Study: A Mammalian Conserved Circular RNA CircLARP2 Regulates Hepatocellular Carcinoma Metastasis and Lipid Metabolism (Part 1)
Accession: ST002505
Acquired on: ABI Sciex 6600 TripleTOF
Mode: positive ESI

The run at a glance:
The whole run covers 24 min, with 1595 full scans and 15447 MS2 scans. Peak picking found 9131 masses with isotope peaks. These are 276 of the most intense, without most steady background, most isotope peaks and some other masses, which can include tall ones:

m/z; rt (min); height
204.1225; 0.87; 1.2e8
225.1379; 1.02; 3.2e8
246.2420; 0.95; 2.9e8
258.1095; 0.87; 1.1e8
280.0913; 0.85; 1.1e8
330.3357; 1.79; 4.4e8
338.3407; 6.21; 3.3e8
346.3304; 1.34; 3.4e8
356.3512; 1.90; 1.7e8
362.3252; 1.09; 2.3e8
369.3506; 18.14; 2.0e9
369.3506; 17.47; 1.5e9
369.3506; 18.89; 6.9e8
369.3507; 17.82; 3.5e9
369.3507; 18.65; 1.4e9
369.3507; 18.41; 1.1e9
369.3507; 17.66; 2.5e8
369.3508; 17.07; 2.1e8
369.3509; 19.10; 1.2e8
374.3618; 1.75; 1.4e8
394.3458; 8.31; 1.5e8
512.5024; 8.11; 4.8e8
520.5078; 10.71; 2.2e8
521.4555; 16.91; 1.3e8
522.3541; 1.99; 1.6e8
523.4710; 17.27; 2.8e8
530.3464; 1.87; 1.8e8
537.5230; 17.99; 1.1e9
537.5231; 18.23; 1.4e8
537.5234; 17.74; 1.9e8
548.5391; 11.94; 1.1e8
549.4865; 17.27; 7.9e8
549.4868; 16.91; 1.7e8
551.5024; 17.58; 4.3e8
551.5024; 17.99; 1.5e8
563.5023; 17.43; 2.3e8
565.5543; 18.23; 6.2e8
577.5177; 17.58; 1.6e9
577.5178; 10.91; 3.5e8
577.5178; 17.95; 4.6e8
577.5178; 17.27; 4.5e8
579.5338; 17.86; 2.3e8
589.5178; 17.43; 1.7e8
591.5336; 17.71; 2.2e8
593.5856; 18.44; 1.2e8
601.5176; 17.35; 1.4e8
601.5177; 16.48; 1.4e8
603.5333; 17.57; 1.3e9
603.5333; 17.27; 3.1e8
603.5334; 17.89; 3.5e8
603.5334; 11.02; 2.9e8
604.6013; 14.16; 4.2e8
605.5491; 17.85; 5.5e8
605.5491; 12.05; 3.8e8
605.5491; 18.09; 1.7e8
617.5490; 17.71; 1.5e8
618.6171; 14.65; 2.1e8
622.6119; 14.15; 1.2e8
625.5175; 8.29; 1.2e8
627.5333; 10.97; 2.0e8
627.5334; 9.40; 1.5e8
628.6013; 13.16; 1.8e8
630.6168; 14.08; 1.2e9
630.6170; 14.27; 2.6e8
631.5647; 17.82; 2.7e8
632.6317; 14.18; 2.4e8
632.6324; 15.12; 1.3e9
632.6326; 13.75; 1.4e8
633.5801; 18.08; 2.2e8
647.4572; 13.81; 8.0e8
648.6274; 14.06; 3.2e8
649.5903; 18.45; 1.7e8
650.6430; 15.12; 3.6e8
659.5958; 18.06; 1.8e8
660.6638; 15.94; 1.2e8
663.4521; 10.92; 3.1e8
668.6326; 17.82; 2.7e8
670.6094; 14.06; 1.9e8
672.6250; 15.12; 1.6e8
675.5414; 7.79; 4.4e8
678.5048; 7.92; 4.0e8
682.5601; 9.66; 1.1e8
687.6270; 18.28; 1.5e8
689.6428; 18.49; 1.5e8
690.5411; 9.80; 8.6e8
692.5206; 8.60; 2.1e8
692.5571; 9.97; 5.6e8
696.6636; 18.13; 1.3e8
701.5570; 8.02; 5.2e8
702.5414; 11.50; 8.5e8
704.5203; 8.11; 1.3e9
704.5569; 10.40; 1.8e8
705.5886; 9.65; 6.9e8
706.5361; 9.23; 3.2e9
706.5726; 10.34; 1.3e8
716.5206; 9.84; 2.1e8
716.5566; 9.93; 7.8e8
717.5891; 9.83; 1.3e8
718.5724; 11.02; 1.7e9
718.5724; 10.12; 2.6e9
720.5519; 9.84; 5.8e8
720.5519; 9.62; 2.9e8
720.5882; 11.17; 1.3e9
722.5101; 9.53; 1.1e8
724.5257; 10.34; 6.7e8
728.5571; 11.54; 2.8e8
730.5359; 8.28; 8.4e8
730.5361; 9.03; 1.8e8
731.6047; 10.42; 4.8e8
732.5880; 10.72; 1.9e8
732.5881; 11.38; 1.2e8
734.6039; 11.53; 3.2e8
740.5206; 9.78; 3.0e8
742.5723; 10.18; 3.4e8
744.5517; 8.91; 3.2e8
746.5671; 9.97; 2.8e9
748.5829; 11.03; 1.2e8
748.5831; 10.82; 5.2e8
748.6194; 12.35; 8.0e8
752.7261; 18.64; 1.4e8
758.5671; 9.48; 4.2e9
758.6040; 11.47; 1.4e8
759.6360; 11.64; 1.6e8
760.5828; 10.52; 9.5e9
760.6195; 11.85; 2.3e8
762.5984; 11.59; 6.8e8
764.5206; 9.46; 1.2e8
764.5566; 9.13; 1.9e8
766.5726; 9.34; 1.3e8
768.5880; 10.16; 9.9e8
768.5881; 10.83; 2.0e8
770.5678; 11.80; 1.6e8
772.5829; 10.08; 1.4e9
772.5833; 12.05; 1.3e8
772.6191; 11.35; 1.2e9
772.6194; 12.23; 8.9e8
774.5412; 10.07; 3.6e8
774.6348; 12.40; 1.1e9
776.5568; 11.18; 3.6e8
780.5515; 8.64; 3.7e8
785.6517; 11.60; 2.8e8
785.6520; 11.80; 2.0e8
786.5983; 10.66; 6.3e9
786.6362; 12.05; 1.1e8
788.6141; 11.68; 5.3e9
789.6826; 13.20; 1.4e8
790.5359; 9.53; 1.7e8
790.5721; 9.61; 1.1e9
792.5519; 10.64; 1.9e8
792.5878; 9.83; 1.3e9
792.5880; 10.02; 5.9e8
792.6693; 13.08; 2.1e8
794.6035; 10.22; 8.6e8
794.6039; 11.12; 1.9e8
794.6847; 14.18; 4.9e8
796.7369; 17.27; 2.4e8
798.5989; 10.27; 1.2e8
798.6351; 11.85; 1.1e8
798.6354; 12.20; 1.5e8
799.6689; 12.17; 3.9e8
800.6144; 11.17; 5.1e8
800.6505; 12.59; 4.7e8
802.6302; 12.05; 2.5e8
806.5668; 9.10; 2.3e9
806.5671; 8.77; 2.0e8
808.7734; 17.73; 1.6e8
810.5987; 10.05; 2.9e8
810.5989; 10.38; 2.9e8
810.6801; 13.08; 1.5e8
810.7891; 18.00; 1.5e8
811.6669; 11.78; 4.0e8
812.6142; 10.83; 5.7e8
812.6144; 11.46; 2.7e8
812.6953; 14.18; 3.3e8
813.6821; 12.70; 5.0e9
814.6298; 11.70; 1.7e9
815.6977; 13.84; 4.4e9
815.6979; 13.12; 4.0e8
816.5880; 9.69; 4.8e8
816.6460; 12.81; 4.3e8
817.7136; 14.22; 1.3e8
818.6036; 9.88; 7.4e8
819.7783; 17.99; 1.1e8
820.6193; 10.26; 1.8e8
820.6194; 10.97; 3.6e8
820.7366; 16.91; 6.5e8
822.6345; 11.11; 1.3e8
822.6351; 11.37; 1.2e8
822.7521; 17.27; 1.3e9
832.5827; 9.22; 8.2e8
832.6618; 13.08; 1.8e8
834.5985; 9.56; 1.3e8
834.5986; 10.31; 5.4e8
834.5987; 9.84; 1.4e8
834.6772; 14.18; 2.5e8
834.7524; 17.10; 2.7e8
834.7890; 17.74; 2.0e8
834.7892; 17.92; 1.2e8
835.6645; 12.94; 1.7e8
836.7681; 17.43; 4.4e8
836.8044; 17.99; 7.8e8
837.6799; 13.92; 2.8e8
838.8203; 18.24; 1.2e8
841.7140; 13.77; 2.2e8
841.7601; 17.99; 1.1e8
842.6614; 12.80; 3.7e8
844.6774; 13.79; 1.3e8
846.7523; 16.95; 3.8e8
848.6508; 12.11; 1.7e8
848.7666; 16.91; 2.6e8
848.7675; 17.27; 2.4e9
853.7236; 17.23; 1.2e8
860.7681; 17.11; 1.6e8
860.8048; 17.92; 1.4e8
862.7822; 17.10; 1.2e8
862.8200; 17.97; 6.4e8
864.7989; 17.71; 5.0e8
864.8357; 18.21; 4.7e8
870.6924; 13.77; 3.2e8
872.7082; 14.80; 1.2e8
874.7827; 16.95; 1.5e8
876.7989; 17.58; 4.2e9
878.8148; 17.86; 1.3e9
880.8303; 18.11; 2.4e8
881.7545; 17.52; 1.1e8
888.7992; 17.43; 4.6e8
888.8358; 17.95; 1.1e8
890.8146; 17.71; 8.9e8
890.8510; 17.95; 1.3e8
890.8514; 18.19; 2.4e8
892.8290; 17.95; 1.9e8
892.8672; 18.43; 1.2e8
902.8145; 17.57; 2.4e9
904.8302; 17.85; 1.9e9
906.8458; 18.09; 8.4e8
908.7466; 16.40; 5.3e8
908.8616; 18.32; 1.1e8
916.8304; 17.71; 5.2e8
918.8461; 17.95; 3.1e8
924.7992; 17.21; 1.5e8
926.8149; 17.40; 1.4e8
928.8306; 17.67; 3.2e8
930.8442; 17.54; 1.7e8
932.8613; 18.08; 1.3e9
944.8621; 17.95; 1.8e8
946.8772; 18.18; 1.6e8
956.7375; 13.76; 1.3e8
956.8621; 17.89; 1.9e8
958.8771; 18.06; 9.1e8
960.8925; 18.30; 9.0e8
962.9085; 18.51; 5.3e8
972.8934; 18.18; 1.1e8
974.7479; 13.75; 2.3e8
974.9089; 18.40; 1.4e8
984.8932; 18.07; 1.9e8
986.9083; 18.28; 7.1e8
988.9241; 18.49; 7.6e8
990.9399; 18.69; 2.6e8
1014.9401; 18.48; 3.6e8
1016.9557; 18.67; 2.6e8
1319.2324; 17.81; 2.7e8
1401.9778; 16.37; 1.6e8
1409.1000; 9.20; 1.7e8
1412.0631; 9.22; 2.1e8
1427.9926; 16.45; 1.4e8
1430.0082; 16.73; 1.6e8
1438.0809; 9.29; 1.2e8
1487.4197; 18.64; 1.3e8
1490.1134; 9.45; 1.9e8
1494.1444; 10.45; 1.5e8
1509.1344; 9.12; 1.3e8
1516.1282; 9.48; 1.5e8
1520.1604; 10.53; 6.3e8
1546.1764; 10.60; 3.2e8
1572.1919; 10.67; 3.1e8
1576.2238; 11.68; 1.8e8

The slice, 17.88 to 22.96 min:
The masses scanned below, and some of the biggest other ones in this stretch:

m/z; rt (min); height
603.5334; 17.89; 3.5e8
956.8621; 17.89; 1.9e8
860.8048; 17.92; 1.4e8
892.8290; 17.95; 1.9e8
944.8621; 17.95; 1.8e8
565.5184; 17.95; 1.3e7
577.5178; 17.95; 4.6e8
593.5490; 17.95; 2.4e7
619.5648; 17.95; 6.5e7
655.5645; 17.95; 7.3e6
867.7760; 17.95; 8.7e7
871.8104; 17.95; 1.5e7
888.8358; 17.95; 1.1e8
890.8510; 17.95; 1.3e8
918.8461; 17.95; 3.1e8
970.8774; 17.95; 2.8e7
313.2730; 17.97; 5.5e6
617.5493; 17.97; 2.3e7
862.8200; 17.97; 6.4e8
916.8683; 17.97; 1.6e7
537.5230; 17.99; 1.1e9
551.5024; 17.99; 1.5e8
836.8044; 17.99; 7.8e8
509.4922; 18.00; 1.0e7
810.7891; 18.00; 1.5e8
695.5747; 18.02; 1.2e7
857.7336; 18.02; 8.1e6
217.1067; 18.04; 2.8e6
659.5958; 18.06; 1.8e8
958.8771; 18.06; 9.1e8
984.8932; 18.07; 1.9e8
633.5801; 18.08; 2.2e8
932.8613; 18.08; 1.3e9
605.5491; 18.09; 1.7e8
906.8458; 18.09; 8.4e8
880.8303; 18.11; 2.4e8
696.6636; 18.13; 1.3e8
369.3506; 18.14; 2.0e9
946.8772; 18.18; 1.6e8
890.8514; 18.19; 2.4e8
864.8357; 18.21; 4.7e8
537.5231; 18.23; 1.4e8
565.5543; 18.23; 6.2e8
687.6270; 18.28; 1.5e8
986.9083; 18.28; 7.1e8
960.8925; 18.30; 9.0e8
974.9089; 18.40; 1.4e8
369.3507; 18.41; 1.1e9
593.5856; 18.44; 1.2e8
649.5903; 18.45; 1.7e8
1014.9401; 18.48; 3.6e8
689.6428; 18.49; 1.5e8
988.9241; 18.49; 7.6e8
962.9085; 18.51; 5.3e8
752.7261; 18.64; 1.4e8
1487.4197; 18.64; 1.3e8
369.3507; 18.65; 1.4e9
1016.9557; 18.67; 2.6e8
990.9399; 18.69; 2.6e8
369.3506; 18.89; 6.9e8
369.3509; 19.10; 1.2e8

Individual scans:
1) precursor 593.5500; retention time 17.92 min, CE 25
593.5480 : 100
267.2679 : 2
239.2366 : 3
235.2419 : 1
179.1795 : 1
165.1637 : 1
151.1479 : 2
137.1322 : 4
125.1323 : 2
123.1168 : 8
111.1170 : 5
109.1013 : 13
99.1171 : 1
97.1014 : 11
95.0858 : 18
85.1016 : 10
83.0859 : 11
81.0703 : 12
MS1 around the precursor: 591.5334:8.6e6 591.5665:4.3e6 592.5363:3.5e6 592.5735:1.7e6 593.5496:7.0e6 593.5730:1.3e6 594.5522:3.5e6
Ion formula C38H73O4+; adduct and structure open. Confidence 1.00. Likely class: Glycerolipids.
Annotated peaks:
  m/z 81.0703 C6H9+
  m/z 83.0859 C6H11+
  m/z 85.1016 C6H13+
  m/z 95.0858 C7H11+
  m/z 97.1014 C7H13+
  m/z 99.1171 C7H15+
  m/z 109.1013 C8H13+
  m/z 111.1170 C8H15+
  m/z 123.1168 C9H15+
  m/z 125.1323 C9H17+
  m/z 137.1322 C10H17+
  m/z 151.1479 C11H19+
  m/z 165.1637 C12H21+
  m/z 179.1795 C13H23+
  m/z 235.2419 C17H31+
  m/z 239.2366 C16H31O+
  m/z 267.2679 C18H35O+
  m/z 593.5480 C38H73O4+ precursor

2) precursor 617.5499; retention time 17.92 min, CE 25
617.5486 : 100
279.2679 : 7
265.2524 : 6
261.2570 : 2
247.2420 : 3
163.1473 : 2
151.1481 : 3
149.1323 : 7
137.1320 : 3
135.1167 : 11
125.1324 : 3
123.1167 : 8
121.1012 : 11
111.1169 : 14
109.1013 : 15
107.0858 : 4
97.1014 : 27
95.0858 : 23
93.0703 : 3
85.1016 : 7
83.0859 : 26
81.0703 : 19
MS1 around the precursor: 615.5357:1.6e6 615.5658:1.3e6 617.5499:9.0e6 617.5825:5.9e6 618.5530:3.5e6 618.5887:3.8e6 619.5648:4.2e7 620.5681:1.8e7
Best ion formula, uncertain: C40H73O4+.
Annotated peaks:
  m/z 81.0703 C6H9+
  m/z 83.0859 C6H11+
  m/z 85.1016 C6H13+
  m/z 93.0703 C7H9+
  m/z 95.0858 C7H11+
  m/z 97.1014 C7H13+
  m/z 107.0858 C8H11+
  m/z 109.1013 C8H13+
  m/z 111.1169 C8H15+
  m/z 121.1012 C9H13+
  m/z 123.1167 C9H15+
  m/z 125.1324 C9H17+
  m/z 135.1167 C10H15+
  m/z 137.1320 C10H17+
  m/z 149.1323 C11H17+
  m/z 151.1481 C11H19+
  m/z 163.1473 C12H19+
  m/z 247.2420 C18H31+
  m/z 261.2570 C19H33+
  m/z 265.2524 C18H33O+
  m/z 279.2679 C19H35O+
  m/z 617.5486 C40H73O4+ precursor

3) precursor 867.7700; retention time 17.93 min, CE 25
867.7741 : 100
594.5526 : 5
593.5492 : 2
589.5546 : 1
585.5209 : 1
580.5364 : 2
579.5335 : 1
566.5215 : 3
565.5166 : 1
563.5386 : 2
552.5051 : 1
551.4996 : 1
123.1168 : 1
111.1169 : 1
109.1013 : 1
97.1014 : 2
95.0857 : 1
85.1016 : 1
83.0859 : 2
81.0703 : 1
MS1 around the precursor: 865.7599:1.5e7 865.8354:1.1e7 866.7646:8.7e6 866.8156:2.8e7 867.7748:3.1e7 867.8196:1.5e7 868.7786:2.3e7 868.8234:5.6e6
Low-mass fragments fit 123.1168 C9H15+, 111.1169 C8H15+, 109.1013 C8H13+, 97.1014 C7H13+, 95.0857 C7H11+, 85.1016 C6H13+, 83.0859 C6H11+, 81.0703 C6H9+.

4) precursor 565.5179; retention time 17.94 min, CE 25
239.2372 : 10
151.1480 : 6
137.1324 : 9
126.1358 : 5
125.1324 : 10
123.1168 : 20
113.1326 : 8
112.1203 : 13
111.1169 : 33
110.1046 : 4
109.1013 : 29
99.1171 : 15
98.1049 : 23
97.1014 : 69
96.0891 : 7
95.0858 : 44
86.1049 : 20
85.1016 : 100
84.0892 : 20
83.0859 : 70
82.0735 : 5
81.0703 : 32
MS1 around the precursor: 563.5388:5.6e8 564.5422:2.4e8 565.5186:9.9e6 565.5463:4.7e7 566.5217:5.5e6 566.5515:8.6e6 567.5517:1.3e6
Best ion formula, uncertain: C36H69O4+. The spectrum may be mixed.
Annotated peaks:
  m/z 81.0703 C6H9+
  m/z 83.0859 C6H11+
  m/z 85.1016 C6H13+
  m/z 95.0858 C7H11+
  m/z 97.1014 C7H13+
  m/z 99.1171 C7H15+
  m/z 109.1013 C8H13+
  m/z 111.1169 C8H15+
  m/z 113.1326 C8H17+
  m/z 123.1168 C9H15+
  m/z 125.1324 C9H17+
  m/z 137.1324 C10H17+
  m/z 151.1480 C11H19+
  m/z 239.2372 C16H31O+

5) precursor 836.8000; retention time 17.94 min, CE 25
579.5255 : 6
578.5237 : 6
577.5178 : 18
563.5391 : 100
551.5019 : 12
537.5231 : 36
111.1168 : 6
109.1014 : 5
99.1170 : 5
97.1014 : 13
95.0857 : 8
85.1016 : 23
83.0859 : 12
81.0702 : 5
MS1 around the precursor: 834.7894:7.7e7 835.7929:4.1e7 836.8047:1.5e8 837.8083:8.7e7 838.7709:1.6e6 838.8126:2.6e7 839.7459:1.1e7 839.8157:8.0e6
Low-mass fragments fit 111.1168 C8H15+, 109.1014 C8H13+, 99.1170 C7H15+, 97.1014 C7H13+, 95.0857 C7H11+, 85.1016 C6H13+, 83.0859 C6H11+.

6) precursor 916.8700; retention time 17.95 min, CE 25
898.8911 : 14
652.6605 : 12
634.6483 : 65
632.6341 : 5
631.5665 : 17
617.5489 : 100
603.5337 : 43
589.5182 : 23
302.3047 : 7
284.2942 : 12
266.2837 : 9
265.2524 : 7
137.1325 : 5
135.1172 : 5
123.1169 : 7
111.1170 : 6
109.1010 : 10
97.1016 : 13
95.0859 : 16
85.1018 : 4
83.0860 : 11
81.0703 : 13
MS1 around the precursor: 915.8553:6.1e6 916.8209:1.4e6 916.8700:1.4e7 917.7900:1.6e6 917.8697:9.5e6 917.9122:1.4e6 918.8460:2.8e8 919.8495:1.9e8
Low-mass fragments fit 137.1325 C10H17+, 123.1169 C9H15+, 111.1170 C8H15+, 109.1010 C8H13+, 97.1016 C7H13+, 95.0859 C7H11+, 83.0860 C6H11+, 81.0703 C6H9+.

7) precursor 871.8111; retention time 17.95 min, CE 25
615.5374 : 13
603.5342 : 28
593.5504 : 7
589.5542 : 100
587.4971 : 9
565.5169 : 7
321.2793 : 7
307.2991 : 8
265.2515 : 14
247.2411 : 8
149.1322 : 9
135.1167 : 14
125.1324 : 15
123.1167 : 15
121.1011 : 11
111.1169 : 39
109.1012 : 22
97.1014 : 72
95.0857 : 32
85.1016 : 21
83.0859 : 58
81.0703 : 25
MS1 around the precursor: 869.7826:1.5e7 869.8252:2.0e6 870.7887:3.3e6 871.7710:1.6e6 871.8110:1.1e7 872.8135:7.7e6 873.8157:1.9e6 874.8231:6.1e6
C57H107O5+ fits the precursor's mass; [M+H]+ of C57H106O5. Structure not assigned.
Annotated peaks:
  m/z 81.0703 C6H9+
  m/z 83.0859 C6H11+
  m/z 85.1016 C6H13+
  m/z 95.0857 C7H11+
  m/z 97.1014 C7H13+
  m/z 109.1012 C8H13+
  m/z 111.1169 C8H15+
  m/z 121.1011 C9H13+
  m/z 123.1167 C9H15+
  m/z 125.1324 C9H17+
  m/z 135.1167 C10H15+
  m/z 149.1322 C11H17+
  m/z 307.2991 C21H39O+
  m/z 321.2793 C21H37O2+
  m/z 589.5542 C39H73O3+
  m/z 593.5504 C38H73O4+
  m/z 603.5342 C39H71O4+

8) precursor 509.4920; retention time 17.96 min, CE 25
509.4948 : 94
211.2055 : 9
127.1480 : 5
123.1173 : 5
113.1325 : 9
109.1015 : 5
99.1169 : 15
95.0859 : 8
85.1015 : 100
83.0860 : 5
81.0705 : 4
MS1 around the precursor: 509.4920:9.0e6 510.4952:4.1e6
Best ion formula, uncertain: C33H65O3+.
Annotated peaks:
  m/z 81.0705 C6H9+
  m/z 83.0860 C6H11+
  m/z 85.1015 C6H13+
  m/z 95.0859 C7H11+
  m/z 99.1169 C7H15+
  m/z 109.1015 C8H13+
  m/z 113.1325 C8H17+
  m/z 123.1173 C9H15+
  m/z 127.1480 C9H19+
  m/z 211.2055 C14H27O+
  m/z 509.4948 C33H65O3+ precursor

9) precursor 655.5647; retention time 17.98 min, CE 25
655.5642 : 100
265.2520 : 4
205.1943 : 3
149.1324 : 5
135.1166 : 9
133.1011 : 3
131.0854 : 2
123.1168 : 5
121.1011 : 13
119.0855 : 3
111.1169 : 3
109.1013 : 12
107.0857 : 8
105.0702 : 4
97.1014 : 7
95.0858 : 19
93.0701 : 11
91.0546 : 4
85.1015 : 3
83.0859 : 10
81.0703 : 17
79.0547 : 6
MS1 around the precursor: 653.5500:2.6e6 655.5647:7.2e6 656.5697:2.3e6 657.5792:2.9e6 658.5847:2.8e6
Best ion formula, uncertain: C43H75O4+. Confidence 0.87.
Annotated peaks:
  m/z 79.0547 C6H7+
  m/z 81.0703 C6H9+
  m/z 83.0859 C6H11+
  m/z 85.1015 C6H13+
  m/z 91.0546 C7H7+
  m/z 93.0701 C7H9+
  m/z 95.0858 C7H11+
  m/z 97.1014 C7H13+
  m/z 105.0702 C8H9+
  m/z 107.0857 C8H11+
  m/z 109.1013 C8H13+
  m/z 111.1169 C8H15+
  m/z 119.0855 C9H11+
  m/z 121.1011 C9H13+
  m/z 123.1168 C9H15+
  m/z 131.0854 C10H11+
  m/z 133.1011 C10H13+
  m/z 135.1166 C10H15+
  m/z 149.1324 C11H17+
  m/z 205.1943 C15H25+
  m/z 265.2520 C18H33O+
  m/z 655.5642 C43H75O4+ precursor

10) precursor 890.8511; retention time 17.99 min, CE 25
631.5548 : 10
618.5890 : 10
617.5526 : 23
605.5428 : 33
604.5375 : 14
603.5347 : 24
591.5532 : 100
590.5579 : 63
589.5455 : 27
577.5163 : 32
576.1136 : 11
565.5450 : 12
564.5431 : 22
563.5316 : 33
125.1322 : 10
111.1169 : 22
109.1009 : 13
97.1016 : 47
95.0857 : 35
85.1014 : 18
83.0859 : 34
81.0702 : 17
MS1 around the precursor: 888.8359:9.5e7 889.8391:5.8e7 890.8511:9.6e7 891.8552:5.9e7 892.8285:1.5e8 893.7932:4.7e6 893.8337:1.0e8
Best ion formula, uncertain: C57H112NO5+.

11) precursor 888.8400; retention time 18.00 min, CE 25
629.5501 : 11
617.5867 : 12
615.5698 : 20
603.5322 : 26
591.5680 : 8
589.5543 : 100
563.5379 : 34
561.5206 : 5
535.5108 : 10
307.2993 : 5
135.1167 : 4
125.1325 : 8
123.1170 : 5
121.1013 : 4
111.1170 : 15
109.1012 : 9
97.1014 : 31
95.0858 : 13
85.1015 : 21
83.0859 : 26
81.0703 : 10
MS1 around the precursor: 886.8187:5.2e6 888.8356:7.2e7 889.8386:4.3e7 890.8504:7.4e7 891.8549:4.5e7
Elutes with scan 7, and the two masses fit one molecule, C57H106O5, as [M+H]+ there and [M+NH4]+ here. That would make the ion C57H110NO5+.
Annotated peaks:
  m/z 81.0703 C6H9+
  m/z 83.0859 C6H11+
  m/z 85.1015 C6H13+
  m/z 95.0858 C7H11+
  m/z 97.1014 C7H13+
  m/z 109.1012 C8H13+
  m/z 111.1170 C8H15+
  m/z 121.1013 C9H13+
  m/z 123.1170 C9H15+
  m/z 125.1325 C9H17+
  m/z 135.1167 C10H15+
  m/z 307.2993 C21H39O+
  m/z 589.5543 C39H73O3+
  m/z 615.5698 C41H75O3+
  m/z 617.5867 C41H77O3+

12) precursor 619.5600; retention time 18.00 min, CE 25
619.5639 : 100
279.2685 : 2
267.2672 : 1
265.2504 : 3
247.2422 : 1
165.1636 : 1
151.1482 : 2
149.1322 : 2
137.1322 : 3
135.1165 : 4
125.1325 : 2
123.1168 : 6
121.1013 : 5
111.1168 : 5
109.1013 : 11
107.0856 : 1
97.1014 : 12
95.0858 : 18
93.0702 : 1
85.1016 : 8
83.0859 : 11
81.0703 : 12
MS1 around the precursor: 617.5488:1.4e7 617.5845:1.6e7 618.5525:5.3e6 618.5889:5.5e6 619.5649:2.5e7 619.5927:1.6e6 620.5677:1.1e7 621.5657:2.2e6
Low-mass fragments fit 165.1636 C12H21+, 151.1482 C11H19+, 149.1322 C11H17+, 137.1322 C10H17+, 135.1165 C10H15+, 125.1325 C9H17+, 123.1168 C9H15+, 121.1013 C9H13+, 111.1168 C8H15+, 109.1013 C8H13+, 107.0856 C8H11+, 97.1014 C7H13+, 95.0858 C7H11+, 93.0702 C7H9+, 85.1016 C6H13+, 83.0859 C6H11+, 81.0703 C6H9+. Candidate ion formulas, none certain: C35H75N2O6+, score 0.16.

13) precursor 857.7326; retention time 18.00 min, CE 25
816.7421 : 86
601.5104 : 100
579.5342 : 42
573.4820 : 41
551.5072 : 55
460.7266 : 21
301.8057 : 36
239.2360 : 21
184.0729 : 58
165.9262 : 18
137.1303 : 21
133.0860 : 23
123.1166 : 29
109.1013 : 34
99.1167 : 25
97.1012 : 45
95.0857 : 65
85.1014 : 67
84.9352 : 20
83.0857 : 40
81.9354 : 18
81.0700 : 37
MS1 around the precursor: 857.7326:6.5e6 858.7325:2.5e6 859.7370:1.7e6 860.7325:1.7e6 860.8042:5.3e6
Low-mass fragments fit 133.0860 C6H13O3+, 123.1166 C9H15+, 109.1013 C8H13+, 99.1167 C7H15+, 97.1012 C7H13+, 95.0857 C7H11+, 85.1014 C6H13+, 83.0857 C6H11+, 81.0700 C6H9+. Often a marker: 133.0860 (polyethylene glycol unit); isomers are possible.

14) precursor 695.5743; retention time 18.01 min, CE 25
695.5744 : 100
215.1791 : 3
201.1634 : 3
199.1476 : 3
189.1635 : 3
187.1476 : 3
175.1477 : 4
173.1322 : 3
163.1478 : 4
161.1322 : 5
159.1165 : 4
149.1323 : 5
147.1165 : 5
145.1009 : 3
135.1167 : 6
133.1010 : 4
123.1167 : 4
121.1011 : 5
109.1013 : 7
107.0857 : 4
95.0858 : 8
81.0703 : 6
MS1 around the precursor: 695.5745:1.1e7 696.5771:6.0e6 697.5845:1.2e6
Formula only (level 4): ion C49H75O2+; adduct uncertain.
Annotated peaks:
  m/z 81.0703 C6H9+
  m/z 95.0858 C7H11+
  m/z 107.0857 C8H11+
  m/z 109.1013 C8H13+
  m/z 121.1011 C9H13+
  m/z 123.1167 C9H15+
  m/z 133.1010 C10H13+
  m/z 135.1167 C10H15+
  m/z 145.1009 C11H13+
  m/z 147.1165 C11H15+
  m/z 149.1323 C11H17+
  m/z 159.1165 C12H15+
  m/z 161.1322 C12H17+
  m/z 163.1478 C12H19+
  m/z 173.1322 C13H17+
  m/z 175.1477 C13H19+
  m/z 187.1476 C14H19+
  m/z 189.1635 C14H21+
  m/z 199.1476 C15H19+
  m/z 201.1634 C15H21+
  m/z 215.1791 C16H23+
  m/z 695.5744 C49H75O2+ precursor

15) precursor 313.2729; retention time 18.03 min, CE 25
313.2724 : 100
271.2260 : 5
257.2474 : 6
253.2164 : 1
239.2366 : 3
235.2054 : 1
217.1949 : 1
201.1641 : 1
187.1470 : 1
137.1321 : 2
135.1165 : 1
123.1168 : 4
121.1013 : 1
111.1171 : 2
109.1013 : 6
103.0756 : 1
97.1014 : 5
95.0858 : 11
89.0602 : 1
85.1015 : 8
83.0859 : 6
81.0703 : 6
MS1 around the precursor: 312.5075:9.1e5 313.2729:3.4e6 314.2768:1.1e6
Ion formula C19H37O3+; adduct and structure open. Possibly formed in the source. Confidence 1.00.
Annotated peaks:
  m/z 81.0703 C6H9+
  m/z 83.0859 C6H11+
  m/z 85.1015 C6H13+
  m/z 95.0858 C7H11+
  m/z 97.1014 C7H13+
  m/z 103.0756 C5H11O2+
  m/z 109.1013 C8H13+
  m/z 111.1171 C8H15+
  m/z 121.1013 C9H13+
  m/z 123.1168 C9H15+
  m/z 135.1165 C10H15+
  m/z 137.1321 C10H17+
  m/z 217.1949 C16H25+
  m/z 235.2054 C16H27O+
  m/z 239.2366 C16H31O+ (C3H6O2 lost)
  m/z 253.2164 C16H29O2+ (C3H8O lost)
  m/z 257.2474 C16H33O2+ (C3H4O lost)
  m/z 271.2260 C16H31O3+ (C3H6 lost)
  m/z 313.2724 C19H37O3+ precursor

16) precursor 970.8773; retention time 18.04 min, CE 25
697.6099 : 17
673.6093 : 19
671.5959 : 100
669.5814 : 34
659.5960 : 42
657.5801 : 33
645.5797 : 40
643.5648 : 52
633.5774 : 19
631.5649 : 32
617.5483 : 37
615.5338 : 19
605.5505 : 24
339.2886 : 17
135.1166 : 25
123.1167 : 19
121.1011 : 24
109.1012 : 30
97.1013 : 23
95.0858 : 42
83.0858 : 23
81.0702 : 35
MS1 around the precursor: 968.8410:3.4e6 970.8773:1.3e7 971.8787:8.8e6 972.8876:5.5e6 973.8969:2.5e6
Level 3: TG 59:4 | C62H112O6 | [M+NH4]+.
Annotated peaks:
  m/z 81.0702 C6H9+
  m/z 83.0858 C6H11+
  m/z 95.0858 C7H11+
  m/z 97.1013 C7H13+
  m/z 109.1012 C8H13+
  m/z 121.1011 C9H13+
  m/z 123.1167 C9H15+
  m/z 135.1166 C10H15+
  m/z 339.2886 C21H39O3+
  m/z 605.5505 C39H73O4+
  m/z 615.5338 C40H71O4+
  m/z 631.5649 C41H75O4+
  m/z 643.5648 C42H75O4+
  m/z 657.5801 C43H77O4+
  m/z 659.5960 C43H79O4+
  m/z 669.5814 C44H77O4+
  m/z 671.5959 C44H79O4+

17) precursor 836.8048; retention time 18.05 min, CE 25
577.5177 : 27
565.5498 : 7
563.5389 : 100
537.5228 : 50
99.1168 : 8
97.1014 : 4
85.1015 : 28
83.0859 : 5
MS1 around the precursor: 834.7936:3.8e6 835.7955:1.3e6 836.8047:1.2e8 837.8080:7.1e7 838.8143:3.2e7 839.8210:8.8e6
Likely formula C53H102O5 ([M+NH4]+, ion C53H106NO5+). Confidence 0.99.
Annotated peaks:
  m/z 83.0859 C6H11+
  m/z 85.1015 C6H13+
  m/z 97.1014 C7H13+
  m/z 99.1168 C7H15+
  m/z 537.5228 C35H69O3+
  m/z 563.5389 C37H71O3+

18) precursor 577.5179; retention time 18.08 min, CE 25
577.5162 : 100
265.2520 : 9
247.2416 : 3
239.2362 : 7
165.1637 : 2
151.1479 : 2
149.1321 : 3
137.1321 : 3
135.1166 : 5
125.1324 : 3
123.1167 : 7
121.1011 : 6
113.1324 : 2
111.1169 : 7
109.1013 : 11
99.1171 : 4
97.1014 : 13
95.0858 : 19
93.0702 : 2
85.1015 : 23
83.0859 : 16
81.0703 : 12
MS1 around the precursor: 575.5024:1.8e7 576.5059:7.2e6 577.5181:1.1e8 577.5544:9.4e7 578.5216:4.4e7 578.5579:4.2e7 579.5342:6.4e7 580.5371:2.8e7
Ion formula C37H69O4+; adduct and structure open. Confidence 1.00. Likely class: Glycerolipids.
Annotated peaks:
  m/z 81.0703 C6H9+
  m/z 83.0859 C6H11+
  m/z 85.1015 C6H13+
  m/z 93.0702 C7H9+
  m/z 95.0858 C7H11+
  m/z 97.1014 C7H13+
  m/z 99.1171 C7H15+
  m/z 109.1013 C8H13+
  m/z 111.1169 C8H15+
  m/z 113.1324 C8H17+
  m/z 121.1011 C9H13+
  m/z 123.1167 C9H15+
  m/z 125.1324 C9H17+
  m/z 135.1166 C10H15+
  m/z 137.1321 C10H17+
  m/z 149.1321 C11H17+
  m/z 151.1479 C11H19+
  m/z 165.1637 C12H21+
  m/z 239.2362 C16H31O+
  m/z 247.2416 C18H31+
  m/z 265.2520 C18H33O+
  m/z 577.5162 C37H69O4+ precursor

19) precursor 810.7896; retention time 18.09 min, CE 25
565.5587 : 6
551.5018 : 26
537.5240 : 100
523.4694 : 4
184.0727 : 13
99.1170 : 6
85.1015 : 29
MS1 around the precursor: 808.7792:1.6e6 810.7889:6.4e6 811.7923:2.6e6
Lipid TG O-48:0 (C51H100O5, [M+NH4]+), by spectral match. Belongs to ether triacylglycerol.
Annotated peaks:
  m/z 85.1015 C6H13+
  m/z 99.1170 C7H15+
  m/z 537.5240 C35H69O3+

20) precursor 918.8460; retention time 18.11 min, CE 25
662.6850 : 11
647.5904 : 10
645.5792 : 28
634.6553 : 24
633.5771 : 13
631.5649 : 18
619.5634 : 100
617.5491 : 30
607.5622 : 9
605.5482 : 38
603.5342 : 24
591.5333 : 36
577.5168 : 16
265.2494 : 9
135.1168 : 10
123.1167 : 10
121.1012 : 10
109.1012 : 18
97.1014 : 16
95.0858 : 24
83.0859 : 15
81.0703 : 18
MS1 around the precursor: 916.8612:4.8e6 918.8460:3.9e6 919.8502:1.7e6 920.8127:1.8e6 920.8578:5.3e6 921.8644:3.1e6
[M+NH4]+ of TG 55:2, C58H108O6 (rule-based lipid annotation).
Annotated peaks:
  m/z 81.0703 C6H9+
  m/z 83.0859 C6H11+
  m/z 95.0858 C7H11+
  m/z 97.1014 C7H13+
  m/z 109.1012 C8H13+
  m/z 121.1012 C9H13+
  m/z 123.1167 C9H15+
  m/z 135.1168 C10H15+
  m/z 591.5333 C38H71O4+
  m/z 603.5342 C39H71O4+
  m/z 617.5491 C40H73O4+
  m/z 631.5649 C41H75O4+

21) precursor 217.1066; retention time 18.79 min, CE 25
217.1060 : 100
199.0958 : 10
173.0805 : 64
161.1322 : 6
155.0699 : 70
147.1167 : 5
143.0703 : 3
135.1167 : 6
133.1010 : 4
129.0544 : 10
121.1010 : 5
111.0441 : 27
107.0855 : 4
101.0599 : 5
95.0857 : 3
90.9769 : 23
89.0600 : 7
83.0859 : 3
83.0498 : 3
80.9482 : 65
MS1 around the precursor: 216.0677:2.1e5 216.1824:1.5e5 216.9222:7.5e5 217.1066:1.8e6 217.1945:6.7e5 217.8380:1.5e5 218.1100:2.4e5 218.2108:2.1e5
Likely formula C10H16O5 ([M+H]+, ion C10H17O5+). Confidence 0.79.
Annotated peaks:
  m/z 83.0498 C5H7O+
  m/z 83.0859 C6H11+
  m/z 89.0600 C4H9O2+
  m/z 95.0857 C7H11+
  m/z 101.0599 C5H9O2+
  m/z 107.0855 C8H11+
  m/z 111.0441 C6H7O2+
  m/z 121.1010 C9H13+ (CH4O5 lost)
  m/z 129.0544 C6H9O3+ (C4H8O2 lost)
  m/z 143.0703 C7H11O3+ (C3H6O2 lost)
  m/z 155.0699 C8H11O3+ (C2H6O2 lost)
  m/z 173.0805 C8H13O4+ (C2H4O lost)
  m/z 199.0958 C10H15O4+ (H2O lost)
  m/z 217.1060 C10H17O5+ precursor
Possible structures (probability):
  Lactone G (AA-DEG), O=C1CCCCC(=O)OCCOCCO1 as [M+H]+: 0.29
  bis(2-hydroxyethyl) hexanedioate, O=C(CCCCC(=O)OCCO)OCCO as [M+H-H2O]+: 0.05
  not listed: 0.66

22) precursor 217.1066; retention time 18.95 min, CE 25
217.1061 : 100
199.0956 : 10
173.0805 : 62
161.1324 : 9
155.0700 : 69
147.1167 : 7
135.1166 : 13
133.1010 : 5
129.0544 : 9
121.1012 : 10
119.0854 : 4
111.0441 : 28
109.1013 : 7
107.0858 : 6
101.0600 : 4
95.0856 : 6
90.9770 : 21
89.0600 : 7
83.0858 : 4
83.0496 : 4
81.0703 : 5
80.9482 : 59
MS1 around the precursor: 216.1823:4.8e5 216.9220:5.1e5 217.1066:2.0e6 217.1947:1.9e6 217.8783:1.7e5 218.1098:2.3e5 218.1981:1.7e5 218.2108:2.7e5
Likely formula C10H16O5 ([M+H]+, ion C10H17O5+). Confidence 0.78. The spectrum may be mixed.
Annotated peaks:
  m/z 81.0703 C6H9+
  m/z 83.0496 C5H7O+
  m/z 83.0858 C6H11+
  m/z 89.0600 C4H9O2+
  m/z 95.0856 C7H11+
  m/z 101.0600 C5H9O2+
  m/z 107.0858 C8H11+
  m/z 109.1013 C8H13+
  m/z 111.0441 C6H7O2+
  m/z 119.0854 C9H11+
  m/z 121.1012 C9H13+ (CH4O5 lost)
  m/z 129.0544 C6H9O3+ (C4H8O2 lost)
  m/z 155.0700 C8H11O3+ (C2H6O2 lost)
  m/z 173.0805 C8H13O4+ (C2H4O lost)
  m/z 199.0956 C10H15O4+ (H2O lost)
  m/z 217.1061 C10H17O5+ precursor
Possible structures (probability):
  Lactone G (AA-DEG), O=C1CCCCC(=O)OCCOCCO1 as [M+H]+: 0.29
  bis(2-hydroxyethyl) hexanedioate, O=C(CCCCC(=O)OCCO)OCCO as [M+H-H2O]+: 0.05
  not listed: 0.66

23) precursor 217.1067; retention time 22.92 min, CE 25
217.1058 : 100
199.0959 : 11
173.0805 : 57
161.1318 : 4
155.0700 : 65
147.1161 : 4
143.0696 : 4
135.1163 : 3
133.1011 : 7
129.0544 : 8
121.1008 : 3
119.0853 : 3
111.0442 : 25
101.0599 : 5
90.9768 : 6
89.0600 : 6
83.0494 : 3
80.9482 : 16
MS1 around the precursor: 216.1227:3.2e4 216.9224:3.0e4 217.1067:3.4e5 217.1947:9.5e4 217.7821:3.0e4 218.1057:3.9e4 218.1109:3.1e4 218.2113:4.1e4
Ion formula C10H17O5+; adduct and structure open. Confidence 0.95.
Annotated peaks:
  m/z 83.0494 C5H7O+
  m/z 89.0600 C4H9O2+
  m/z 101.0599 C5H9O2+
  m/z 111.0442 C6H7O2+
  m/z 119.0853 C9H11+
  m/z 121.1008 C9H13+ (CH4O5 lost)
  m/z 129.0544 C6H9O3+ (C4H8O2 lost)
  m/z 143.0696 C7H11O3+ (C3H6O2 lost)
  m/z 155.0700 C8H11O3+ (C2H6O2 lost)
  m/z 173.0805 C8H13O4+ (C2H4O lost)
  m/z 199.0959 C10H15O4+ (H2O lost)
  m/z 217.1058 C10H17O5+ precursor

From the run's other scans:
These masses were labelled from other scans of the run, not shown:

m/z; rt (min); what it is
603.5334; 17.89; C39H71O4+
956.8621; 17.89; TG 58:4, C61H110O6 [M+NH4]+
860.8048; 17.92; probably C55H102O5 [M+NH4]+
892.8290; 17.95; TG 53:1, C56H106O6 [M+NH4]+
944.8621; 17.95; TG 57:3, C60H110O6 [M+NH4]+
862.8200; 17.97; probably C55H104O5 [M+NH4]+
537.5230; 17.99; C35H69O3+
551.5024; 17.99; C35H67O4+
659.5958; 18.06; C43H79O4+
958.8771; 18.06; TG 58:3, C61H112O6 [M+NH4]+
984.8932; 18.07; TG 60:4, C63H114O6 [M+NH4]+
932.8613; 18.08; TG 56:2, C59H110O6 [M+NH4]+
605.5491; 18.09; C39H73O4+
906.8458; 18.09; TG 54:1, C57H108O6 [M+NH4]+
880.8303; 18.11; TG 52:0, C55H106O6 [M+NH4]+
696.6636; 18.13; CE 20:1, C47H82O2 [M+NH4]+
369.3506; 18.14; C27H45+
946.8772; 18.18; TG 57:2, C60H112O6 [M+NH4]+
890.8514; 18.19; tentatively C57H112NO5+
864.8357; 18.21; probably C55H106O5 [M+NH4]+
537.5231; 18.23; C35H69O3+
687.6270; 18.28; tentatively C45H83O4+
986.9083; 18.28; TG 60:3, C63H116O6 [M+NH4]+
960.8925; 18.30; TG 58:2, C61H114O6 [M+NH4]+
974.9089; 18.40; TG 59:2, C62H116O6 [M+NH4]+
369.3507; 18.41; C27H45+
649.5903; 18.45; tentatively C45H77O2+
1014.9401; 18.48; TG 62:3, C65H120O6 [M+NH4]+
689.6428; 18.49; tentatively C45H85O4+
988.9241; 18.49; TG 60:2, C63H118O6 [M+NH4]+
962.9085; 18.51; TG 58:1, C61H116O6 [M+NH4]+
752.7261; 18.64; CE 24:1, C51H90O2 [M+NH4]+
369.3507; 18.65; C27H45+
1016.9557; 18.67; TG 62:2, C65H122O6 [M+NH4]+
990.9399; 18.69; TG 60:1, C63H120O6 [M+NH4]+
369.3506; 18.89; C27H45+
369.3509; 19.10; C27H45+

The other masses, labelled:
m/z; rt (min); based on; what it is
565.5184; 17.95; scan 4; tentatively C36H69O4+ (the spectrum may be mixed)
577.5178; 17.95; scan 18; C37H69O4+
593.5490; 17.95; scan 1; C38H73O4+
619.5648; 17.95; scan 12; not assigned
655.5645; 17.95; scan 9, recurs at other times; tentatively C43H75O4+ (perhaps background, or a peak's tail)
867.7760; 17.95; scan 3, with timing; probably [M+Na]+ of the molecule that gives 862.8200 (C55H104O5)
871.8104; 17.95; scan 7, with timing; probably [M+H]+ of the molecule that gives 888.8358 (C57H106O5)
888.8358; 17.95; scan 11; probably C57H106O5 [M+NH4]+
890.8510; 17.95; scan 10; tentatively C57H112NO5+
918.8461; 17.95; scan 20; TG 55:2, C58H108O6 [M+NH4]+
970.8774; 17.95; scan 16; TG 59:4, C62H112O6 [M+NH4]+
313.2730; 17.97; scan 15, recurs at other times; C19H37O3+ (perhaps background, or a peak's tail)
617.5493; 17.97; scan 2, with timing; C40H73O4+, probably an in-source fragment of the molecule that gives 918.8461 (TG 55:2)
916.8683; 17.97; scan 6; not assigned
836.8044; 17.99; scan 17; probably C53H102O5 [M+NH4]+
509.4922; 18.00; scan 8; tentatively C33H65O3+
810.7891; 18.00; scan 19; putatively TG O-48:0, C51H100O5 [M+NH4]+
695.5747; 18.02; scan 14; C49H75O2+
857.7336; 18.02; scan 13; not assigned
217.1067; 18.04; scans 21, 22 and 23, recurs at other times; probably C10H16O5 [M+H]+ (perhaps background, or a peak's tail)
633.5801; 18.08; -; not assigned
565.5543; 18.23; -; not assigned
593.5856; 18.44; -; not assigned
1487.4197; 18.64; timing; probably [2M+NH4]+ of the molecule that gives 752.7261 (CE 24:1)

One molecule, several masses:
- At 17.95 min, 2 masses probably come from one molecule, TG 55:2 (C58H108O6): 918.8461 [M+NH4]+ and 617.5493 fragment.
- At 17.95 min, 2 masses probably come from one molecule, C57H106O5: 888.8358 [M+NH4]+ and 871.8104 [M+H]+.
- At 17.97 min, 2 masses probably come from one molecule, C55H104O5: 862.8200 [M+NH4]+ and 867.7760 [M+Na]+.
- At 18.64 min, 2 masses probably come from one molecule, CE 24:1 (C51H90O2): 752.7261 [M+NH4]+ and 1487.4197 [2M+NH4]+.